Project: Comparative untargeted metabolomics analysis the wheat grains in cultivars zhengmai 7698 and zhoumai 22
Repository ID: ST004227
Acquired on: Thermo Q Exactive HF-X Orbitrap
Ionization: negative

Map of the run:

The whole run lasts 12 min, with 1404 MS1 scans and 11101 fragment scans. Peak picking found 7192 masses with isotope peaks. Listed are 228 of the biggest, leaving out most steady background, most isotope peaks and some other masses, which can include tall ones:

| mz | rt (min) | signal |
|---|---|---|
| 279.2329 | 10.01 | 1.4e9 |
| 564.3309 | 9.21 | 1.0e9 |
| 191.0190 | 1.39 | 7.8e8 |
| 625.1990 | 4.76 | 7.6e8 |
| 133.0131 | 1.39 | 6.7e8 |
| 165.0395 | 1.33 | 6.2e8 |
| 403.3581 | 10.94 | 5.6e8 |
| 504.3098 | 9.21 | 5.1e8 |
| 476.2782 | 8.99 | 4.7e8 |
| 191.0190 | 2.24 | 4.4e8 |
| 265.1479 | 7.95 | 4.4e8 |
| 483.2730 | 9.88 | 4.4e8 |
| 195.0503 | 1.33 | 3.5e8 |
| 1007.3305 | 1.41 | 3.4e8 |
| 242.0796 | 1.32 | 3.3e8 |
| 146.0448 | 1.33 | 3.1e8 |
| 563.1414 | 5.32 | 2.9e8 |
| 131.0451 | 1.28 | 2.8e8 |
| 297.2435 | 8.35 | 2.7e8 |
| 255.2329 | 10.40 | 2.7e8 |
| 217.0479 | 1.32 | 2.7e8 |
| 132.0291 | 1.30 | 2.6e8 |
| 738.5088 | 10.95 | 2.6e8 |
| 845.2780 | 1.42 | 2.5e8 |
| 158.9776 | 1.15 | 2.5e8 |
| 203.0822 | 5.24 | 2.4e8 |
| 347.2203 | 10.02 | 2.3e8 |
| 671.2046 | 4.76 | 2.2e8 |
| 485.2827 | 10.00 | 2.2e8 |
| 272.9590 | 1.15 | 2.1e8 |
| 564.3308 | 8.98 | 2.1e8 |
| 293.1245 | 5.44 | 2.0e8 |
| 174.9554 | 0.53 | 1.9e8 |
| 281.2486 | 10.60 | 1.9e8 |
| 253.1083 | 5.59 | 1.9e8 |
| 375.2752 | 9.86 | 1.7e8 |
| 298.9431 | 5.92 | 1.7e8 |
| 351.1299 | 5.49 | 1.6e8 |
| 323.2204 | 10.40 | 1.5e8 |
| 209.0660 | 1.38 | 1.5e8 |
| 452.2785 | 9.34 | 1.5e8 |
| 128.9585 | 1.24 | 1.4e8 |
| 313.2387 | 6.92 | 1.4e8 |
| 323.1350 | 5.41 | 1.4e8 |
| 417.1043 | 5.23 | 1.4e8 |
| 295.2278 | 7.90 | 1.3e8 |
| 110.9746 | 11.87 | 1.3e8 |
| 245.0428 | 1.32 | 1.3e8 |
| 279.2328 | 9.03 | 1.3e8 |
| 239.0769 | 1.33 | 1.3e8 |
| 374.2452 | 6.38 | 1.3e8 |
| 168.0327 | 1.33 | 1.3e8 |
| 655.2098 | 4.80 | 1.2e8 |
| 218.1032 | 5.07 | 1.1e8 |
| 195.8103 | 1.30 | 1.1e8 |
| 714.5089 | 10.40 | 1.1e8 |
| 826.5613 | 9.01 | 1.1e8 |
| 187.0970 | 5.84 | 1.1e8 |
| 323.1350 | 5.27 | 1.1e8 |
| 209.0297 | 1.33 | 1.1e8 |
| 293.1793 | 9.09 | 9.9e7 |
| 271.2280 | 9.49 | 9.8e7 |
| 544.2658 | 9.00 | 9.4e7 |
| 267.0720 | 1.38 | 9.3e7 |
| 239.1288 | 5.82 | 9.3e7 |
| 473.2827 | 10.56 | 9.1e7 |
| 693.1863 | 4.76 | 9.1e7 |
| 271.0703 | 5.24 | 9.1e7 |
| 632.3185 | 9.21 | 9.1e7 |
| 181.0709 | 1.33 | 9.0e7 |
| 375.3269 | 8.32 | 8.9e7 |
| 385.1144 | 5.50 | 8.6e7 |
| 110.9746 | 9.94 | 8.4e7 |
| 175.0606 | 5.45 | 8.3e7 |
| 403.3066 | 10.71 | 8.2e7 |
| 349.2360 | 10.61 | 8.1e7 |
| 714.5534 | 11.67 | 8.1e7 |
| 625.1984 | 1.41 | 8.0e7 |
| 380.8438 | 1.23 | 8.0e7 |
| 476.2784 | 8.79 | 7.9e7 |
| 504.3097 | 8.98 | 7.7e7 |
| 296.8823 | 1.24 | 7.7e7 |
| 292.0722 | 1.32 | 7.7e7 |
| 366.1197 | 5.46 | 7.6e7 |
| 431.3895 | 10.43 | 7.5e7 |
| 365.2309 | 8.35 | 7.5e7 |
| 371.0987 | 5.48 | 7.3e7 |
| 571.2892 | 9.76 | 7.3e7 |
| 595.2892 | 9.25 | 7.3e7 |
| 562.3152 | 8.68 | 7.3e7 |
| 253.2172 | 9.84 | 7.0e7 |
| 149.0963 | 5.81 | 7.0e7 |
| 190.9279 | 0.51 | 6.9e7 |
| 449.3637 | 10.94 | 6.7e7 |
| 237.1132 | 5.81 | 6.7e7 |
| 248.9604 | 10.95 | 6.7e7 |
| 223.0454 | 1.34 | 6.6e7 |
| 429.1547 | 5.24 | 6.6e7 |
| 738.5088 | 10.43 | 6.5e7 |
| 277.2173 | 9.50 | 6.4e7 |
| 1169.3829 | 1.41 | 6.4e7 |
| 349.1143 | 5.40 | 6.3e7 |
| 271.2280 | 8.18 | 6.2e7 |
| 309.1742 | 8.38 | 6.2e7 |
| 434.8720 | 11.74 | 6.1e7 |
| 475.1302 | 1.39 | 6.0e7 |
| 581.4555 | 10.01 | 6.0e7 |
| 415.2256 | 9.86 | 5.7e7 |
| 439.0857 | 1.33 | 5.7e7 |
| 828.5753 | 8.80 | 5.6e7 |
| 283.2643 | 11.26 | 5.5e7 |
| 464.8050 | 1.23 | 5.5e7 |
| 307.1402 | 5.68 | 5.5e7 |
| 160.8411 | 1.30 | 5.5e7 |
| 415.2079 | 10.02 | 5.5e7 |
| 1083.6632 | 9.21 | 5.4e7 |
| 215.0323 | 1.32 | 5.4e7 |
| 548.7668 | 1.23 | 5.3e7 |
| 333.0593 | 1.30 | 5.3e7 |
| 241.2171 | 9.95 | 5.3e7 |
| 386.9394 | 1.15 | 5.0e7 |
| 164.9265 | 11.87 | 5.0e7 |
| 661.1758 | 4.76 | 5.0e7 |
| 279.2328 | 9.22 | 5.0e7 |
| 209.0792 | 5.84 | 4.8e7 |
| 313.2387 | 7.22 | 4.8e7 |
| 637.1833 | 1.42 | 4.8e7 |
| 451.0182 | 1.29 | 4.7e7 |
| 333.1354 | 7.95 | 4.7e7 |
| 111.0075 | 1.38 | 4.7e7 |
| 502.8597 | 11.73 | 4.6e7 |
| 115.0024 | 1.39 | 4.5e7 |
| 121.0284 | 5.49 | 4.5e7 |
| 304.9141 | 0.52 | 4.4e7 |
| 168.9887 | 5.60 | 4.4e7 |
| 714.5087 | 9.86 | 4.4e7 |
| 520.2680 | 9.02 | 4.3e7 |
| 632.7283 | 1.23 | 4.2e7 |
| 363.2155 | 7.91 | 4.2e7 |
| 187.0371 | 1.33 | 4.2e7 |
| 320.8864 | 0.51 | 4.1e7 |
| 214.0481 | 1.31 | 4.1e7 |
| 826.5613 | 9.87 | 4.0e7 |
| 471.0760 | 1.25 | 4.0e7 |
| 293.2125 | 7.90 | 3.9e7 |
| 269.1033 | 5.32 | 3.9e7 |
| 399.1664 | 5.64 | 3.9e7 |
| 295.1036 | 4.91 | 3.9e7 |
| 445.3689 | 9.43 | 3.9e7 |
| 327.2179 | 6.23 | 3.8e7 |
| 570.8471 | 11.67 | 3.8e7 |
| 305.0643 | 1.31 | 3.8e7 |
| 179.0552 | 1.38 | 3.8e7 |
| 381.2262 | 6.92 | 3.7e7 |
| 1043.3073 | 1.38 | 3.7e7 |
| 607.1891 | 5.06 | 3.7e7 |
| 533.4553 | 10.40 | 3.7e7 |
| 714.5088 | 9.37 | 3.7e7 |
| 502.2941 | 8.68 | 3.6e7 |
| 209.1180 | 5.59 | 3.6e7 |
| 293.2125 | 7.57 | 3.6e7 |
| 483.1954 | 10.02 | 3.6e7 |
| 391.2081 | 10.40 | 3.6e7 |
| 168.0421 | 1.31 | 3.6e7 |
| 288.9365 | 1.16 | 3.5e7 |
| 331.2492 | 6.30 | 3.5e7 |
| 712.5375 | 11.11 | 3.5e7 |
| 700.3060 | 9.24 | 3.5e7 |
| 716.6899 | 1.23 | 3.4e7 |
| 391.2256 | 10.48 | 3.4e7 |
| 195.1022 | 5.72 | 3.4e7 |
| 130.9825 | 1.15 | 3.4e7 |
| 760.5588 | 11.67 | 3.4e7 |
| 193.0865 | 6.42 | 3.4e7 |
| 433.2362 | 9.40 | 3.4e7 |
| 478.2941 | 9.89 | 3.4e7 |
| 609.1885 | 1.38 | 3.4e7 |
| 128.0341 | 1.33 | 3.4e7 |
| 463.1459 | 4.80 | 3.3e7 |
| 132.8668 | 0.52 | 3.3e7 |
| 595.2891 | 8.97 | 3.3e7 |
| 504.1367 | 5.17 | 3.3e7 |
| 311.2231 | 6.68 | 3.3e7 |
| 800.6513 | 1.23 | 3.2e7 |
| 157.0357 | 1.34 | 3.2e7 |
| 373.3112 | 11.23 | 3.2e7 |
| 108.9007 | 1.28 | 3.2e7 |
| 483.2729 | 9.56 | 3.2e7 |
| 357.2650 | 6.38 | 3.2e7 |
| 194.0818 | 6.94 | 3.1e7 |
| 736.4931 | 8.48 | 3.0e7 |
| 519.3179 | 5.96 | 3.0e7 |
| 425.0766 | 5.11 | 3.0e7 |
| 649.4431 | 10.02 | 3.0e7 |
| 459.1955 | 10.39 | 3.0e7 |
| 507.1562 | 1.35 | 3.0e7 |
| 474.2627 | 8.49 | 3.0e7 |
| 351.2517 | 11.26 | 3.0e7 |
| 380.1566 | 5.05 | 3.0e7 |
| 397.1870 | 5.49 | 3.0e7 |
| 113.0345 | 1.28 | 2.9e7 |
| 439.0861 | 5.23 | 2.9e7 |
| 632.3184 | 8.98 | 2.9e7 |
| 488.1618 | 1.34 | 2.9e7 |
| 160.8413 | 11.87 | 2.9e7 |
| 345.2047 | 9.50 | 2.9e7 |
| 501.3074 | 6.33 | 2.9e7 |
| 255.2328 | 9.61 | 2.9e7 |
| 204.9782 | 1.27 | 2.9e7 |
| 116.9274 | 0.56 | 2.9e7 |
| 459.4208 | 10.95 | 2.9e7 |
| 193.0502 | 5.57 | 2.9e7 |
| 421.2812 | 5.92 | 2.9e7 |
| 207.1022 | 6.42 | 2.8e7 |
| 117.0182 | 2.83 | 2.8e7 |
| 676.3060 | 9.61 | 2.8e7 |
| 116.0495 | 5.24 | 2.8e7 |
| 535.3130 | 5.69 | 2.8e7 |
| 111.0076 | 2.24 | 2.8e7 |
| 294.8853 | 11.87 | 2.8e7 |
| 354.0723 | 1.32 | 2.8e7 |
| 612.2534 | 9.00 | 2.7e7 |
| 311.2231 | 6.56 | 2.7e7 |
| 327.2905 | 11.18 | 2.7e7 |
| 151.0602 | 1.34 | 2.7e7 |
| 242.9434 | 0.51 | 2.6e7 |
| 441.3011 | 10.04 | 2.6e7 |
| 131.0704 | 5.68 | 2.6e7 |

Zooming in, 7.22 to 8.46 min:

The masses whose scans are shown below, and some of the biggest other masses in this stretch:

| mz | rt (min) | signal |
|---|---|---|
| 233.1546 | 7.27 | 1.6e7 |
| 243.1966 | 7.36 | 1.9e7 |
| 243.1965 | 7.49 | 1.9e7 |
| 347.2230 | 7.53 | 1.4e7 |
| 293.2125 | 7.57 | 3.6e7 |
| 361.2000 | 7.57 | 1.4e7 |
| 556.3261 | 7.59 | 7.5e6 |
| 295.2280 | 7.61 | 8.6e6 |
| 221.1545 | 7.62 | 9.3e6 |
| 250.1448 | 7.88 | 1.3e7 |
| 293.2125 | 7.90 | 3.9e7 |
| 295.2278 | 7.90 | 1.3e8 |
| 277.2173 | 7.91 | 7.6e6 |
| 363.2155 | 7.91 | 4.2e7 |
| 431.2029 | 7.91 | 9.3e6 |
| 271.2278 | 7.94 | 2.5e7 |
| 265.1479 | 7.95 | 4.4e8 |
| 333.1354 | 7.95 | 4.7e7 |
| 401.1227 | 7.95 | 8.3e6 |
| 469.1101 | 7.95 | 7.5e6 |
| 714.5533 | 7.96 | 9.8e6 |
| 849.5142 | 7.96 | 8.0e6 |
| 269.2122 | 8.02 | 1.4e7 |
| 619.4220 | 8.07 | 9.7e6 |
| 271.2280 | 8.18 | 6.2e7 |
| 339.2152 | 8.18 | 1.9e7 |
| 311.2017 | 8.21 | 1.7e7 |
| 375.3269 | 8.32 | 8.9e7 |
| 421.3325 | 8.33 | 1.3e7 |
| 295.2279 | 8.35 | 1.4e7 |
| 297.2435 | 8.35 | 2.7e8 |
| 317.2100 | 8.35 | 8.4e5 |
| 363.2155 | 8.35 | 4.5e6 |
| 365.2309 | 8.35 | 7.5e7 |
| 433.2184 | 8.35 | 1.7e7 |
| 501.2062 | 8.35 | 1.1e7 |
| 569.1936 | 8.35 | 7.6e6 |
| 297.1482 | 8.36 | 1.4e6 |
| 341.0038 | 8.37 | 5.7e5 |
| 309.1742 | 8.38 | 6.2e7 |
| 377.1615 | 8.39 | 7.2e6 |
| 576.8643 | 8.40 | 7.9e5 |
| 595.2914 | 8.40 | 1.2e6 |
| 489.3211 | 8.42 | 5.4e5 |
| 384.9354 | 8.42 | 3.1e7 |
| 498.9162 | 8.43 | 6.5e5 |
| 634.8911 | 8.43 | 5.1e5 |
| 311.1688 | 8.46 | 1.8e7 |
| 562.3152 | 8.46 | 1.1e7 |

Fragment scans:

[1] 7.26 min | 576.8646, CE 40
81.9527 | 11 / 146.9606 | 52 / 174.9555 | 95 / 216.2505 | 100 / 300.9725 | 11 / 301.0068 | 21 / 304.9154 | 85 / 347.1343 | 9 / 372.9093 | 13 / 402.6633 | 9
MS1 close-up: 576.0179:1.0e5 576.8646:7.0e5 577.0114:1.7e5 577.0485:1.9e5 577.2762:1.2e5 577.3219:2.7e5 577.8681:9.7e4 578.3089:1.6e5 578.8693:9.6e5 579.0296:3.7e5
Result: Likely inorganic or metal-containing ion. (p = 0.65) The spectrum may be mixed.

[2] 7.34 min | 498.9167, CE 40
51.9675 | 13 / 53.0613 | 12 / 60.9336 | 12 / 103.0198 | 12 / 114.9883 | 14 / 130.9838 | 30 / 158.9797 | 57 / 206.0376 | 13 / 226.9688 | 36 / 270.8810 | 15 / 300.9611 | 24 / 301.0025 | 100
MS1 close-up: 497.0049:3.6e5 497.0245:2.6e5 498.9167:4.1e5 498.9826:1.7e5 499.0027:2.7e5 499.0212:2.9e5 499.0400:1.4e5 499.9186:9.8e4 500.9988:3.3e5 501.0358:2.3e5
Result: Likely inorganic or metal-containing ion. (p = 0.80) The spectrum may be mixed.

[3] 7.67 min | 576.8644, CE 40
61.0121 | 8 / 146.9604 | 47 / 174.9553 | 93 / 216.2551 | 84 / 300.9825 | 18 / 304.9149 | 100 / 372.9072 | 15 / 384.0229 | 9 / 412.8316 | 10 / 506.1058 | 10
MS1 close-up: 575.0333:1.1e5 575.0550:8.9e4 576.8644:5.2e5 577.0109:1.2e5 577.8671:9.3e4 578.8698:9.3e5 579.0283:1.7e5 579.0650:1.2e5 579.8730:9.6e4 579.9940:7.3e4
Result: Likely inorganic or metal-containing ion. (p = 0.80)

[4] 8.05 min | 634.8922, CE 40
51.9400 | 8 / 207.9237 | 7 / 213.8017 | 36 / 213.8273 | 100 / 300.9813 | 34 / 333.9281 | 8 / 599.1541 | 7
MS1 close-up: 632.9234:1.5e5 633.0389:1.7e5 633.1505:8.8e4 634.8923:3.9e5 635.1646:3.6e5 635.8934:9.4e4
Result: Likely inorganic or metal-containing ion. (p = 0.65)

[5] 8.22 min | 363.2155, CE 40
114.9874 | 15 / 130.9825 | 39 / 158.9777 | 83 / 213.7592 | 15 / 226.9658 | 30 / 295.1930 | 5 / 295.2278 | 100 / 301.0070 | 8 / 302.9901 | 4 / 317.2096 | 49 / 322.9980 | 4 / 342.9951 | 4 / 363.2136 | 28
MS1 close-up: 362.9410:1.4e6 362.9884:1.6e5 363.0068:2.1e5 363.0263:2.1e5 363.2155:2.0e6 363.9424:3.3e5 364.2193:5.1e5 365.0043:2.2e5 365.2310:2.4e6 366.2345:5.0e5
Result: Composition C19H32NaO5-; not identified further. This ion alone may not settle the call. The spectrum may be mixed.

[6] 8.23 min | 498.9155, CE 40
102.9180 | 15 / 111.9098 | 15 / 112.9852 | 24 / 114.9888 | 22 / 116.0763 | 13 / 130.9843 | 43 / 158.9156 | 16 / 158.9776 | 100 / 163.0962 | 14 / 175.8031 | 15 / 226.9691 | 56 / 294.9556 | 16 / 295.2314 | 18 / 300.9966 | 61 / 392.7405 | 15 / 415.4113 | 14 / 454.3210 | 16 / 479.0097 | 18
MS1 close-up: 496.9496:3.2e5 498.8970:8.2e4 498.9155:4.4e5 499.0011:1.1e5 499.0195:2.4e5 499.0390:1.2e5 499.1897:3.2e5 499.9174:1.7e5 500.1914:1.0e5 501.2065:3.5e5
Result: Likely inorganic or metal-containing ion. A better scan would help confirm this. (p = 0.78) The spectrum may be mixed.

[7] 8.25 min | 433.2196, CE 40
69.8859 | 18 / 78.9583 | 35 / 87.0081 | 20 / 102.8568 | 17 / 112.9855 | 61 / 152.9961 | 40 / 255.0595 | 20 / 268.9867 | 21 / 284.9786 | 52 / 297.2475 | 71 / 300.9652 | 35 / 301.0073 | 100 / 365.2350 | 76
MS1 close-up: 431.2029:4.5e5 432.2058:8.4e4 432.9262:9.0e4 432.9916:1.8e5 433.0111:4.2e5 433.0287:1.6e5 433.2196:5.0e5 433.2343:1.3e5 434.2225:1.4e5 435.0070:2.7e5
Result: Ion formula probably C22H32F3O5-. This ion alone may not settle the call. Much of the strong signal is not assigned to this ion. The spectrum may be mixed.

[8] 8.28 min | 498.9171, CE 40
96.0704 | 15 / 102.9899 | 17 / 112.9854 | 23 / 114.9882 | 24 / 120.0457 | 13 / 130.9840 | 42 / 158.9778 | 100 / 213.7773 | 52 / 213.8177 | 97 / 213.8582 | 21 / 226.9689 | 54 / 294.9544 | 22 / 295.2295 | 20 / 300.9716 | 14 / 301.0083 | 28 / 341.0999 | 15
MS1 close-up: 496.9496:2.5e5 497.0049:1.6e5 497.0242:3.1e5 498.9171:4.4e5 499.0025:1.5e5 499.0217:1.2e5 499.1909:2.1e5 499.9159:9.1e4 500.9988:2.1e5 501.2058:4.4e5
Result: Likely inorganic or metal-containing ion. (p = 0.80) The spectrum may be mixed.

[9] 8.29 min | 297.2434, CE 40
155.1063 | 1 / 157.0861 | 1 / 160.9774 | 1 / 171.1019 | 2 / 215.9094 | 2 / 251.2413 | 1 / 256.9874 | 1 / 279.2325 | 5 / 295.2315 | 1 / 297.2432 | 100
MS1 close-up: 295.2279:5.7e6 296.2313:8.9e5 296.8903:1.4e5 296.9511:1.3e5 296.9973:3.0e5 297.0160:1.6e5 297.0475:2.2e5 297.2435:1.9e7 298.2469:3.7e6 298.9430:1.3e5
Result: Unassigned.

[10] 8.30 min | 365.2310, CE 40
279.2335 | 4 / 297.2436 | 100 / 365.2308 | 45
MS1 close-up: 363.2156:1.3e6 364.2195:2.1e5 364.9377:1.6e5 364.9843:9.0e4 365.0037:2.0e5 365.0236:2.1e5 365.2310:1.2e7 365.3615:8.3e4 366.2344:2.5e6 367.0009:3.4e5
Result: Composition C19H34NaO5-; not identified further. This ion alone may not settle the call.

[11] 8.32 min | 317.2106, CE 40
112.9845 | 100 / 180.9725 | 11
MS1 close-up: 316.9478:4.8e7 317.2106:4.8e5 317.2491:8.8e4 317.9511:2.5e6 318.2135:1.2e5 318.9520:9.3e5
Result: Ion formula probably C18H30NaO3-. This ion alone may not settle the call. Much of the strong signal is not assigned to this ion. The spectrum may be mixed.

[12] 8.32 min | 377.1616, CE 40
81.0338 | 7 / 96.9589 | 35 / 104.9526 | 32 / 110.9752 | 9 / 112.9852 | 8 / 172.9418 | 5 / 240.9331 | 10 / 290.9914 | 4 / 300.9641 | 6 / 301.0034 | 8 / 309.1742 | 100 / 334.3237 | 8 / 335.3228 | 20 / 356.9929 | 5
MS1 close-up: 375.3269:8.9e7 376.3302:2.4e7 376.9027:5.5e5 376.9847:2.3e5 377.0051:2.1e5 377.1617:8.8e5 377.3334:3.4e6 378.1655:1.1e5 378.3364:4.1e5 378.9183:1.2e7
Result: Composition C15H30NaO7S-; not identified further. This ion alone may not settle the call. The spectrum may be mixed.

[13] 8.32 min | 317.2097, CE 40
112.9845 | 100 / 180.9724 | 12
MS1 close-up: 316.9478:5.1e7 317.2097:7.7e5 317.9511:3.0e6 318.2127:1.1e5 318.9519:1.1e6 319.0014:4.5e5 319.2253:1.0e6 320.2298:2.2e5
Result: Composition C18H30NaO3-; not identified further. This ion alone may not settle the call. Much of the strong signal is not assigned to this ion. The spectrum may be mixed.

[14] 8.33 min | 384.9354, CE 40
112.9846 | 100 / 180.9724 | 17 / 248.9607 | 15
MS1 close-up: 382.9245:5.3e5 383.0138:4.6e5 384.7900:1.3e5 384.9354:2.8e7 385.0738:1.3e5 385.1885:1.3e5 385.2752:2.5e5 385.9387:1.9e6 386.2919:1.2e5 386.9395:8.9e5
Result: Probably not a sample metabolite as such: salt cluster ion, C6O6F9Na2-. (p = 0.96)

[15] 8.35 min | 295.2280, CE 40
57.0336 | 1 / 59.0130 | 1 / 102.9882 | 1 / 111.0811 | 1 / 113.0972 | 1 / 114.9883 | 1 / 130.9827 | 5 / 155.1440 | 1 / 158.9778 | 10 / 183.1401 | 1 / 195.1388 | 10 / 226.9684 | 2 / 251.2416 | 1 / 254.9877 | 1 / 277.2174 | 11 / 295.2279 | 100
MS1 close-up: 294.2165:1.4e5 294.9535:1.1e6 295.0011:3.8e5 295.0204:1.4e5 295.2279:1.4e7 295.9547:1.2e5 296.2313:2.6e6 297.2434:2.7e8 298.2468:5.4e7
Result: Unassigned.

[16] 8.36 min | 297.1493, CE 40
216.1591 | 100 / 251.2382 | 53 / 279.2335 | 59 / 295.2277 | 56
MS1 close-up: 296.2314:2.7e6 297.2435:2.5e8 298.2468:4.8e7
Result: Ion formula probably C14H26NaO3S-. This ion alone may not settle the call. The spectrum may be mixed.

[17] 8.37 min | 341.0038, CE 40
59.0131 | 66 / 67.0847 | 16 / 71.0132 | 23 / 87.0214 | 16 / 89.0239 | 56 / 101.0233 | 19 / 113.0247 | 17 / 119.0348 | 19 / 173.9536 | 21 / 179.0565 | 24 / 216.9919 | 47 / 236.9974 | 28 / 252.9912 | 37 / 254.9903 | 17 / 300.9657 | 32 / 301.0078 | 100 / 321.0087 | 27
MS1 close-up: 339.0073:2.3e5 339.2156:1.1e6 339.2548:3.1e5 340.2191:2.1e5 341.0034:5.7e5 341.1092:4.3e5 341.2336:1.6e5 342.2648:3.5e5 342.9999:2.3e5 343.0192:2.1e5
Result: Unassigned. The spectrum may be mixed.

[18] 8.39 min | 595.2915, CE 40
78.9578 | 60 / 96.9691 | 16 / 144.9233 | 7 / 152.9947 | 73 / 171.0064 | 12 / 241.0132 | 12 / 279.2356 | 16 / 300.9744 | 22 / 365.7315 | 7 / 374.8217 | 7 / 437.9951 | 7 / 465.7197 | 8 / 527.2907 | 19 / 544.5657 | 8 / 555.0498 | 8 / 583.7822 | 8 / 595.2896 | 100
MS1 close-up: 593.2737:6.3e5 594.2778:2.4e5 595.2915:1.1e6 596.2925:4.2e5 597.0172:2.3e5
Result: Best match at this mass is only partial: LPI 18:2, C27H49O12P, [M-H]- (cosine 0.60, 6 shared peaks).

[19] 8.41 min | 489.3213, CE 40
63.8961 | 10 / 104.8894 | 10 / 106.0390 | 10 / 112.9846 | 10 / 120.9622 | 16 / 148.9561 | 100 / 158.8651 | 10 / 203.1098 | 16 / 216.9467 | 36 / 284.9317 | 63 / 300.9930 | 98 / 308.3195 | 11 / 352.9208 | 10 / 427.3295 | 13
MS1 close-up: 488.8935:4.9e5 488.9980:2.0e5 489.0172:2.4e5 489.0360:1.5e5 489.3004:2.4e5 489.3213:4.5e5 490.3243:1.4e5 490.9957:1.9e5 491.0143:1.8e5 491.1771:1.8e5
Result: Composition C27H44F3O4-; not identified further. This ion alone may not settle the call. Much of the strong signal is not assigned to this ion. The spectrum may be mixed.

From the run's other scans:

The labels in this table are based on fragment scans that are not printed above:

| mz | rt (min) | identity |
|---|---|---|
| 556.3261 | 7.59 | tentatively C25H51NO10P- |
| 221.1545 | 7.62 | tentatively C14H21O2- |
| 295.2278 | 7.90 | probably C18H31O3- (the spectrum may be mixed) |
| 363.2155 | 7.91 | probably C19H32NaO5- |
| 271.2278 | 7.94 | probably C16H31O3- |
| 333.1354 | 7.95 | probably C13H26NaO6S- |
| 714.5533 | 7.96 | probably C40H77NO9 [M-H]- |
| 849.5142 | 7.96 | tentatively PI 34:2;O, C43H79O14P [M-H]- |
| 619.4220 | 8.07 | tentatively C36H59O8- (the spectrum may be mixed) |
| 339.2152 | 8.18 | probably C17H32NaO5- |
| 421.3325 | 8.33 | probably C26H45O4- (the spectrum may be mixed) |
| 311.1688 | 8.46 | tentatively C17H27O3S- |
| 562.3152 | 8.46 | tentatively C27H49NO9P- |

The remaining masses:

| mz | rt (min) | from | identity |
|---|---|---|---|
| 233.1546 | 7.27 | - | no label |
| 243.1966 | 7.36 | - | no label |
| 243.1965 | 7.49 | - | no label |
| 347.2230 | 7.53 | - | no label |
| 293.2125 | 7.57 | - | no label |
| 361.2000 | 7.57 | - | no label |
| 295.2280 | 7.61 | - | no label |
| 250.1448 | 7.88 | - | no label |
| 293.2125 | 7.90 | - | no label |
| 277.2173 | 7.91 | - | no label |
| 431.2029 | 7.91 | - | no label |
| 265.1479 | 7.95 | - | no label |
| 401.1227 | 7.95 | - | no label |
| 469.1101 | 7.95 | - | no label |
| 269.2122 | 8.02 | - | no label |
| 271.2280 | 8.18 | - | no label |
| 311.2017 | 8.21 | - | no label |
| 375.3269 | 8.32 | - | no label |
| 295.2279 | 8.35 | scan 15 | no label |
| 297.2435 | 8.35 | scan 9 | no label |
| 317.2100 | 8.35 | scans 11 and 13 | tentatively C18H30NaO3- (the spectrum may be mixed) |
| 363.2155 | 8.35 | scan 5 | probably C19H32NaO5- (the spectrum may be mixed) |
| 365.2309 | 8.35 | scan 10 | probably C19H34NaO5- |
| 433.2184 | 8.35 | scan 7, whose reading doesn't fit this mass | no label |
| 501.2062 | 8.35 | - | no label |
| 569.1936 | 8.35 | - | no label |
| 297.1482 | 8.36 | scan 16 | tentatively C14H26NaO3S- (the spectrum may be mixed) |
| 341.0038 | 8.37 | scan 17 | no label |
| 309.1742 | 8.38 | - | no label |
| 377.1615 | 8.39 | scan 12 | probably C15H30NaO7S- (the spectrum may be mixed) |
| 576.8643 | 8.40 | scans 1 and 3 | probably an inorganic or metal-containing ion |
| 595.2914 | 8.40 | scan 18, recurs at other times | no label (perhaps background, or a peak's tail) |
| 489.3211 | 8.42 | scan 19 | probably C27H44F3O4- (the spectrum may be mixed) |
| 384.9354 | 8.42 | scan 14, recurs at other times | probably a salt cluster ion (perhaps background, or a peak's tail) |
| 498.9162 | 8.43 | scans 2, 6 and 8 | probably an inorganic or metal-containing ion |
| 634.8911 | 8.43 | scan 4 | probably an inorganic or metal-containing ion |